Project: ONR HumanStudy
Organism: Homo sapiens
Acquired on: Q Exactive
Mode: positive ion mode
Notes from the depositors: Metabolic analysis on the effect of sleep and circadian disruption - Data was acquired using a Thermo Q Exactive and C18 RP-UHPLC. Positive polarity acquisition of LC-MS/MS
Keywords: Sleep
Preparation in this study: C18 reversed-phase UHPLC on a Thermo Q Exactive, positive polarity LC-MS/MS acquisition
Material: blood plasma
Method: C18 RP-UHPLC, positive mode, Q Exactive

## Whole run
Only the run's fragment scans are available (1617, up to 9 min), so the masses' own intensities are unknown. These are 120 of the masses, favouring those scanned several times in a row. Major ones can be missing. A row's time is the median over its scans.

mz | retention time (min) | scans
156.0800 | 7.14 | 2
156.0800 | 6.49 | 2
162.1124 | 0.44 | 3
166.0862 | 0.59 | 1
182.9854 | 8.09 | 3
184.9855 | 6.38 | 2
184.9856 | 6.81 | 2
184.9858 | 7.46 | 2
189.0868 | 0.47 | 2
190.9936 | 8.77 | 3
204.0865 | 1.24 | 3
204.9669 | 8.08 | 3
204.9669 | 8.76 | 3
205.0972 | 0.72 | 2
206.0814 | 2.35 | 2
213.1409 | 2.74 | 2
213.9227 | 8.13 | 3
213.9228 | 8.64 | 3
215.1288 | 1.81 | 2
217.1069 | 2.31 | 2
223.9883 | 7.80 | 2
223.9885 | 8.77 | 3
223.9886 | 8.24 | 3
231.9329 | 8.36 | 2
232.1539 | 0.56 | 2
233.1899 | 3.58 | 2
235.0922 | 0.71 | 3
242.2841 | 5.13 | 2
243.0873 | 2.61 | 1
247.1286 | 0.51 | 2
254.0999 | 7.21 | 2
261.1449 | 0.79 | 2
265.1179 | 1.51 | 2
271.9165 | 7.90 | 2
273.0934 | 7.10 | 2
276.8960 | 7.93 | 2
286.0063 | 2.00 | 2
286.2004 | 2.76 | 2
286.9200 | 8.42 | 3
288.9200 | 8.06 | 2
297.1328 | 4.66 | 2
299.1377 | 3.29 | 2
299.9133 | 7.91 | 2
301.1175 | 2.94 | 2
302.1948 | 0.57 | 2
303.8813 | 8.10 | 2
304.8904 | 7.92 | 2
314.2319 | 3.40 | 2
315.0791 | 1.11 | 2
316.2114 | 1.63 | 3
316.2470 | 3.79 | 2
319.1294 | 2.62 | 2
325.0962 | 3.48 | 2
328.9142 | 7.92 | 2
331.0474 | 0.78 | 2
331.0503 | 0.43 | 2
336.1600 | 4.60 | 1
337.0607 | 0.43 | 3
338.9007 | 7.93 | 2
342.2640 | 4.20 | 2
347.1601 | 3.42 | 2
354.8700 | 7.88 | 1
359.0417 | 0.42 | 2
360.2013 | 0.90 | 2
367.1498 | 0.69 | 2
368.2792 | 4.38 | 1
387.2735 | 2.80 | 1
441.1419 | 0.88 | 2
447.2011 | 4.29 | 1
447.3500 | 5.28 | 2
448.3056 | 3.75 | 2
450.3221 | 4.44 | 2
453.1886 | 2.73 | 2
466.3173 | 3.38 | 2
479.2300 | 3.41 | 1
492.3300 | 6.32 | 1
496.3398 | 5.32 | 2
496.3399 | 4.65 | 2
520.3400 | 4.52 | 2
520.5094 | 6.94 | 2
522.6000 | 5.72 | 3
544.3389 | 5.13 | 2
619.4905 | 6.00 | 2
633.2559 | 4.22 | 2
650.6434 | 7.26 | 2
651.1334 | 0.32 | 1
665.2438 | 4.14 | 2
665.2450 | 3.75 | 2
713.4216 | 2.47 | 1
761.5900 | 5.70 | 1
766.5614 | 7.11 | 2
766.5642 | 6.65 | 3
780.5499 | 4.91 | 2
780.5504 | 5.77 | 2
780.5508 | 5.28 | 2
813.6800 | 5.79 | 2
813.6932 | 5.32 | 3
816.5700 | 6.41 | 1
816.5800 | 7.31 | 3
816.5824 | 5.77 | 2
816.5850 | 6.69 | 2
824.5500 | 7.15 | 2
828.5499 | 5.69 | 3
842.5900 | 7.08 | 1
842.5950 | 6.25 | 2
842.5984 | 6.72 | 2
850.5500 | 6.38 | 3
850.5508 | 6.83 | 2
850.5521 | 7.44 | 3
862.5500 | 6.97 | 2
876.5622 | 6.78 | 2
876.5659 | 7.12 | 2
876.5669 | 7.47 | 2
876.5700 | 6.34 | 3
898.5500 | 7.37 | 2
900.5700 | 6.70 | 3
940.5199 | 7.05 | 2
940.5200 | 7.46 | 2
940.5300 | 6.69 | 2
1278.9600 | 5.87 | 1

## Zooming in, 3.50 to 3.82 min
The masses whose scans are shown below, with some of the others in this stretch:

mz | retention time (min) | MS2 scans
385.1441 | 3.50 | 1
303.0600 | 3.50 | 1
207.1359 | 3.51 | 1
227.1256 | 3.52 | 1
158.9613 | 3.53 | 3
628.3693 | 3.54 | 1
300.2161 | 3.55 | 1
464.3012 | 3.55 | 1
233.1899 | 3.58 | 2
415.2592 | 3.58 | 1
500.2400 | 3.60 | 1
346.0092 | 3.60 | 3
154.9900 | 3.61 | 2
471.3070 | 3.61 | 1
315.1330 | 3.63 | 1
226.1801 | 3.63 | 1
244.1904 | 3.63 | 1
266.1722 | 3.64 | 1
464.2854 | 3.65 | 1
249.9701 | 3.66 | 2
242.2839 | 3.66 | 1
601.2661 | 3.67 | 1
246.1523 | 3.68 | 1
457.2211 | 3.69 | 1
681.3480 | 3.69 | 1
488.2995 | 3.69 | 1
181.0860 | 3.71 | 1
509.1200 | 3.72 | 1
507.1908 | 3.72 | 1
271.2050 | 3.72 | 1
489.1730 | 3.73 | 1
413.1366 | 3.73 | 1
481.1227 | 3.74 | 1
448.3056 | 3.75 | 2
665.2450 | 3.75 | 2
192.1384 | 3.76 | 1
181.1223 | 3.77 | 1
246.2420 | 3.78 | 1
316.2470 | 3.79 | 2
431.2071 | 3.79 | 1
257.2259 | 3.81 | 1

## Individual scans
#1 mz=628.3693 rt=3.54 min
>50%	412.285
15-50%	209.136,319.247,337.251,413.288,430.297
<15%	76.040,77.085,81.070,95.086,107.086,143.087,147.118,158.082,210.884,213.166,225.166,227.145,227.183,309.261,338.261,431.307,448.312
Likely formula C32H53NO11 ([M+H]+, ion C32H54NO11+).

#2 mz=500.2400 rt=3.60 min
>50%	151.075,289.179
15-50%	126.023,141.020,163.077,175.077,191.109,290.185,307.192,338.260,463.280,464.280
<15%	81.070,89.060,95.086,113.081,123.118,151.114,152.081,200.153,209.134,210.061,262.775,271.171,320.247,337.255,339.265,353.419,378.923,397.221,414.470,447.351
Low-mass fragments fit 95.086 C7H11+, 89.060 C4H9O2+, 81.070 C6H9+.

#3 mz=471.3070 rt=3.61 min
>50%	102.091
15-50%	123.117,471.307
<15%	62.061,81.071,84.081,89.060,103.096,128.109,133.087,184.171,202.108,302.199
Tentative composition C24H43N2O7+. (p = 0.80).
Annotated peaks: 471.307: C24H43N2O7+ precursor; 123.117: C9H15+; 102.091: C5H12NO+

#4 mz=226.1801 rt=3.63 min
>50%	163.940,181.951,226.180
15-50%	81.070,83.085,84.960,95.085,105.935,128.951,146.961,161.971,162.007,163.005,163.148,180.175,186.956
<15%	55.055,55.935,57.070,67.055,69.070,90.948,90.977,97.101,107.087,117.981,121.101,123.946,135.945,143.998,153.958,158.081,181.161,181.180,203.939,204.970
The ion is C13H24NO2+. A better scan would help confirm this. Much of the strong signal is not assigned to this ion.

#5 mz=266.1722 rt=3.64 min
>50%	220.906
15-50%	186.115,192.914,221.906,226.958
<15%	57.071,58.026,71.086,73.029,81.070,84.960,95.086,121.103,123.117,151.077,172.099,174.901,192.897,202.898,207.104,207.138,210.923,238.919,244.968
Low-mass fragments fit 123.117 C9H15+, 95.086 C7H11+, 81.070 C6H9+, 73.029 C3H5O2+, 57.071 C4H9+.

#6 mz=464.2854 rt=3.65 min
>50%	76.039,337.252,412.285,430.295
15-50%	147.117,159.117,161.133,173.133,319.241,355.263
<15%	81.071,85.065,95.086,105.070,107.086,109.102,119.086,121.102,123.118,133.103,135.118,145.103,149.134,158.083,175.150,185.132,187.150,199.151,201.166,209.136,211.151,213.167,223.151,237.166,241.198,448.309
Low-mass fragments fit 173.133 C13H17+, 161.133 C12H17+, 159.117 C12H15+, 147.117 C11H15+, 105.070 C8H9+, 95.086 C7H11+, 85.065 C5H9O+, 81.071 C6H9+, 76.039 C2H6NO2+. Ranked ion formulas (unconfirmed): C26H42NO4S+ 0.16.

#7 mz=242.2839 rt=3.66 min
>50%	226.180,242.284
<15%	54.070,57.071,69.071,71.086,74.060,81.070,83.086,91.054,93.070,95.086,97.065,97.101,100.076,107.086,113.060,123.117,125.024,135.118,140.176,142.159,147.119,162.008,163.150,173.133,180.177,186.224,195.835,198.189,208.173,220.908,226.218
The ion is C16H36N+. A better scan would help confirm this.

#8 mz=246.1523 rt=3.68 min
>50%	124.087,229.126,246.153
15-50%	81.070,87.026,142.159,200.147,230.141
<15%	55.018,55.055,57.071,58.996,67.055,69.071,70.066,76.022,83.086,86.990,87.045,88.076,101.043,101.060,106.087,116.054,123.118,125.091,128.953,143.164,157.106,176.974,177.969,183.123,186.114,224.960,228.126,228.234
The ion is C12H24NO2S+. (p = 0.99). Class: Carboxylic acids and derivatives.
Annotated peaks: 246.153: C12H24NO2S+ precursor; 229.126: C12H21O2S+ (NH3 lost); 200.147: C11H22NS+ (CH2O2 lost); 142.159: C9H20N+; 123.118: C9H15+; 106.087: C4H12NO2+; 101.060: C5H9O2+; 101.043: C5H9S+; 88.076: C4H10NO+; 87.045: C4H7O2+; 87.026: C4H7S+; 86.990: C3H3OS+; 83.086: C6H11+; 81.070: C6H9+; 76.022: C2H6NS+; 69.071: C5H9+; 67.055: C5H7+; 55.055: C4H7+

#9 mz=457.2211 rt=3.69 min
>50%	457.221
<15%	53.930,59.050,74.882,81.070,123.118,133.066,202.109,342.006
The ion is C26H33O7+. A better scan would help confirm this.

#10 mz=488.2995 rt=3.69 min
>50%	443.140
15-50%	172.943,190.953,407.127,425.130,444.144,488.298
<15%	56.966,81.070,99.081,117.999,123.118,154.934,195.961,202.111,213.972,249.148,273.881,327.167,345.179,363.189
Tentative composition C26H43NNaO6+. A better scan would help confirm this. Much of the strong signal is not assigned to this ion.

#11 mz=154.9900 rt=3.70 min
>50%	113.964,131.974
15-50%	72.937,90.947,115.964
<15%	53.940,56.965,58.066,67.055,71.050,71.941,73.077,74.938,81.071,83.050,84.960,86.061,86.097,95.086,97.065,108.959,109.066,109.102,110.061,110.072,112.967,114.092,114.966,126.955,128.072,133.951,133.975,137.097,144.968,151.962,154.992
Reads as inorganic or metal-containing ion. (p = 0.80)

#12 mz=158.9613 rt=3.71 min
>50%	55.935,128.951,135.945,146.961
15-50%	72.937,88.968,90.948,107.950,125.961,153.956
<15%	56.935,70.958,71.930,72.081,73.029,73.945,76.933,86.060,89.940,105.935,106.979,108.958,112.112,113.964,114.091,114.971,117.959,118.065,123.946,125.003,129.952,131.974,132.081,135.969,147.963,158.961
Reads as salt cluster ion. (p = 0.80)

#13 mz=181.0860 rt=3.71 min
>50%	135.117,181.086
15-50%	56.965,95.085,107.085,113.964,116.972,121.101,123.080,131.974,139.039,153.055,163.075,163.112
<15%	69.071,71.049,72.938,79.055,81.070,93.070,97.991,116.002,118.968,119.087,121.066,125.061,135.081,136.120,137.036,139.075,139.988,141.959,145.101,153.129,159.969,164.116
The ion is C10H13O3+.

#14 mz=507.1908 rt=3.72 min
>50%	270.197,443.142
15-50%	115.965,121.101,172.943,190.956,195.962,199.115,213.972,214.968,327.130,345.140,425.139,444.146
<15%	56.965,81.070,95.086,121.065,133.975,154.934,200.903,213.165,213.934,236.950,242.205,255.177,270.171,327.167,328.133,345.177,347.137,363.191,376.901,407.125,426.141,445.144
Precursor loses C6H10O5 to 345.140. Low-mass fragments fit 121.101 C9H13+.

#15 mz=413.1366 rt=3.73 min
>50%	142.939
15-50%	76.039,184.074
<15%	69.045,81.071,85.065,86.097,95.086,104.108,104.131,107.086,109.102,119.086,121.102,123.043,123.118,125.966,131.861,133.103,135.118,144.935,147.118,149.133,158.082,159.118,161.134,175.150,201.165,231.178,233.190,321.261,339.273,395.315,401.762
Low-mass fragments fit 86.097 C5H12N+, 81.071 C6H9+, 76.039 C2H6NO2+.

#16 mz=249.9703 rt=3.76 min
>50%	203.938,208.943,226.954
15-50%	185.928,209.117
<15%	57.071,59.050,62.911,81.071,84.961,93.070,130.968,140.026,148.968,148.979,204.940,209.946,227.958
Reads as inorganic or metal-containing ion. (p = 0.80)

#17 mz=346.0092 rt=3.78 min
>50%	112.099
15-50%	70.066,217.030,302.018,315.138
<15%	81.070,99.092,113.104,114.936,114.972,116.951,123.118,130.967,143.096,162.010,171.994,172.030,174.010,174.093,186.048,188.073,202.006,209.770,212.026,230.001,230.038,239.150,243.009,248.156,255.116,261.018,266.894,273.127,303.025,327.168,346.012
Reads as metal adduct ion. (p = 0.58)

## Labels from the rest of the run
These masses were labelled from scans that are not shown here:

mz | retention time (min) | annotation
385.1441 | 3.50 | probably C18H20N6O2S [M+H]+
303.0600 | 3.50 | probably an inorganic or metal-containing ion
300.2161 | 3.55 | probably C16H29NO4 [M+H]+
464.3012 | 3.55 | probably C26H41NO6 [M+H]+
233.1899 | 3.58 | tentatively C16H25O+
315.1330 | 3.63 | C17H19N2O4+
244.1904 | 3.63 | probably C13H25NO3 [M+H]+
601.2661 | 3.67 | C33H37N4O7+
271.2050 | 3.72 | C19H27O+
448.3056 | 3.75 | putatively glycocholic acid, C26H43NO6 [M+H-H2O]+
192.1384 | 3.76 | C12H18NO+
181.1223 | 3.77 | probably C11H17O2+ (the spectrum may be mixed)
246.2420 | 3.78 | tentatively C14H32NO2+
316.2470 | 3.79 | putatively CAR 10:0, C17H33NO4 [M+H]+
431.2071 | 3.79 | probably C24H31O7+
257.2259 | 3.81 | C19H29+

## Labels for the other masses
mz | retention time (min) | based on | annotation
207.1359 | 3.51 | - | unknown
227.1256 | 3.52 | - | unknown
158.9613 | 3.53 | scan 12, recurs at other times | probably a salt cluster ion (perhaps background, or a peak's tail)
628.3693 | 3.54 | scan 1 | probably C32H53NO11 [M+H]+
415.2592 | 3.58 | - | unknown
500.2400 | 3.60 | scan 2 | unknown
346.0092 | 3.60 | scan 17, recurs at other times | probably a metal adduct ion (perhaps background, or a peak's tail)
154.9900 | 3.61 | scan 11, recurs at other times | probably an inorganic or metal-containing ion (perhaps background, or a peak's tail)
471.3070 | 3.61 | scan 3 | tentatively C24H43N2O7+
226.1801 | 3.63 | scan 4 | probably C13H24NO2+ (the spectrum may be mixed)
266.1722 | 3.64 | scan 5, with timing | probably [M+Na]+ of the molecule that gives 244.1904 (C13H25NO3)
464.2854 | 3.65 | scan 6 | unknown
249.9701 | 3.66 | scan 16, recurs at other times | probably an inorganic or metal-containing ion (perhaps background, or a peak's tail)
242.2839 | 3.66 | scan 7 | probably C16H36N+
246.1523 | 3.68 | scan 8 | C12H24NO2S+
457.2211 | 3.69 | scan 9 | probably C26H33O7+
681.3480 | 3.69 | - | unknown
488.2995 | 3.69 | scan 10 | tentatively C26H43NNaO6+ (the spectrum may be mixed)
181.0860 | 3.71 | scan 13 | probably C10H13O3+
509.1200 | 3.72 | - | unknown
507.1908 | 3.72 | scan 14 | unknown
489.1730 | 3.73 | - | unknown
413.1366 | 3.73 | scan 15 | unknown
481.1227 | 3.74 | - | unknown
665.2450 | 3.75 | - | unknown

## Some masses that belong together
- At 3.63 min, 2 masses probably come from one molecule, C13H25NO3: 244.1904 [M+H]+ and 266.1722 [M+Na]+.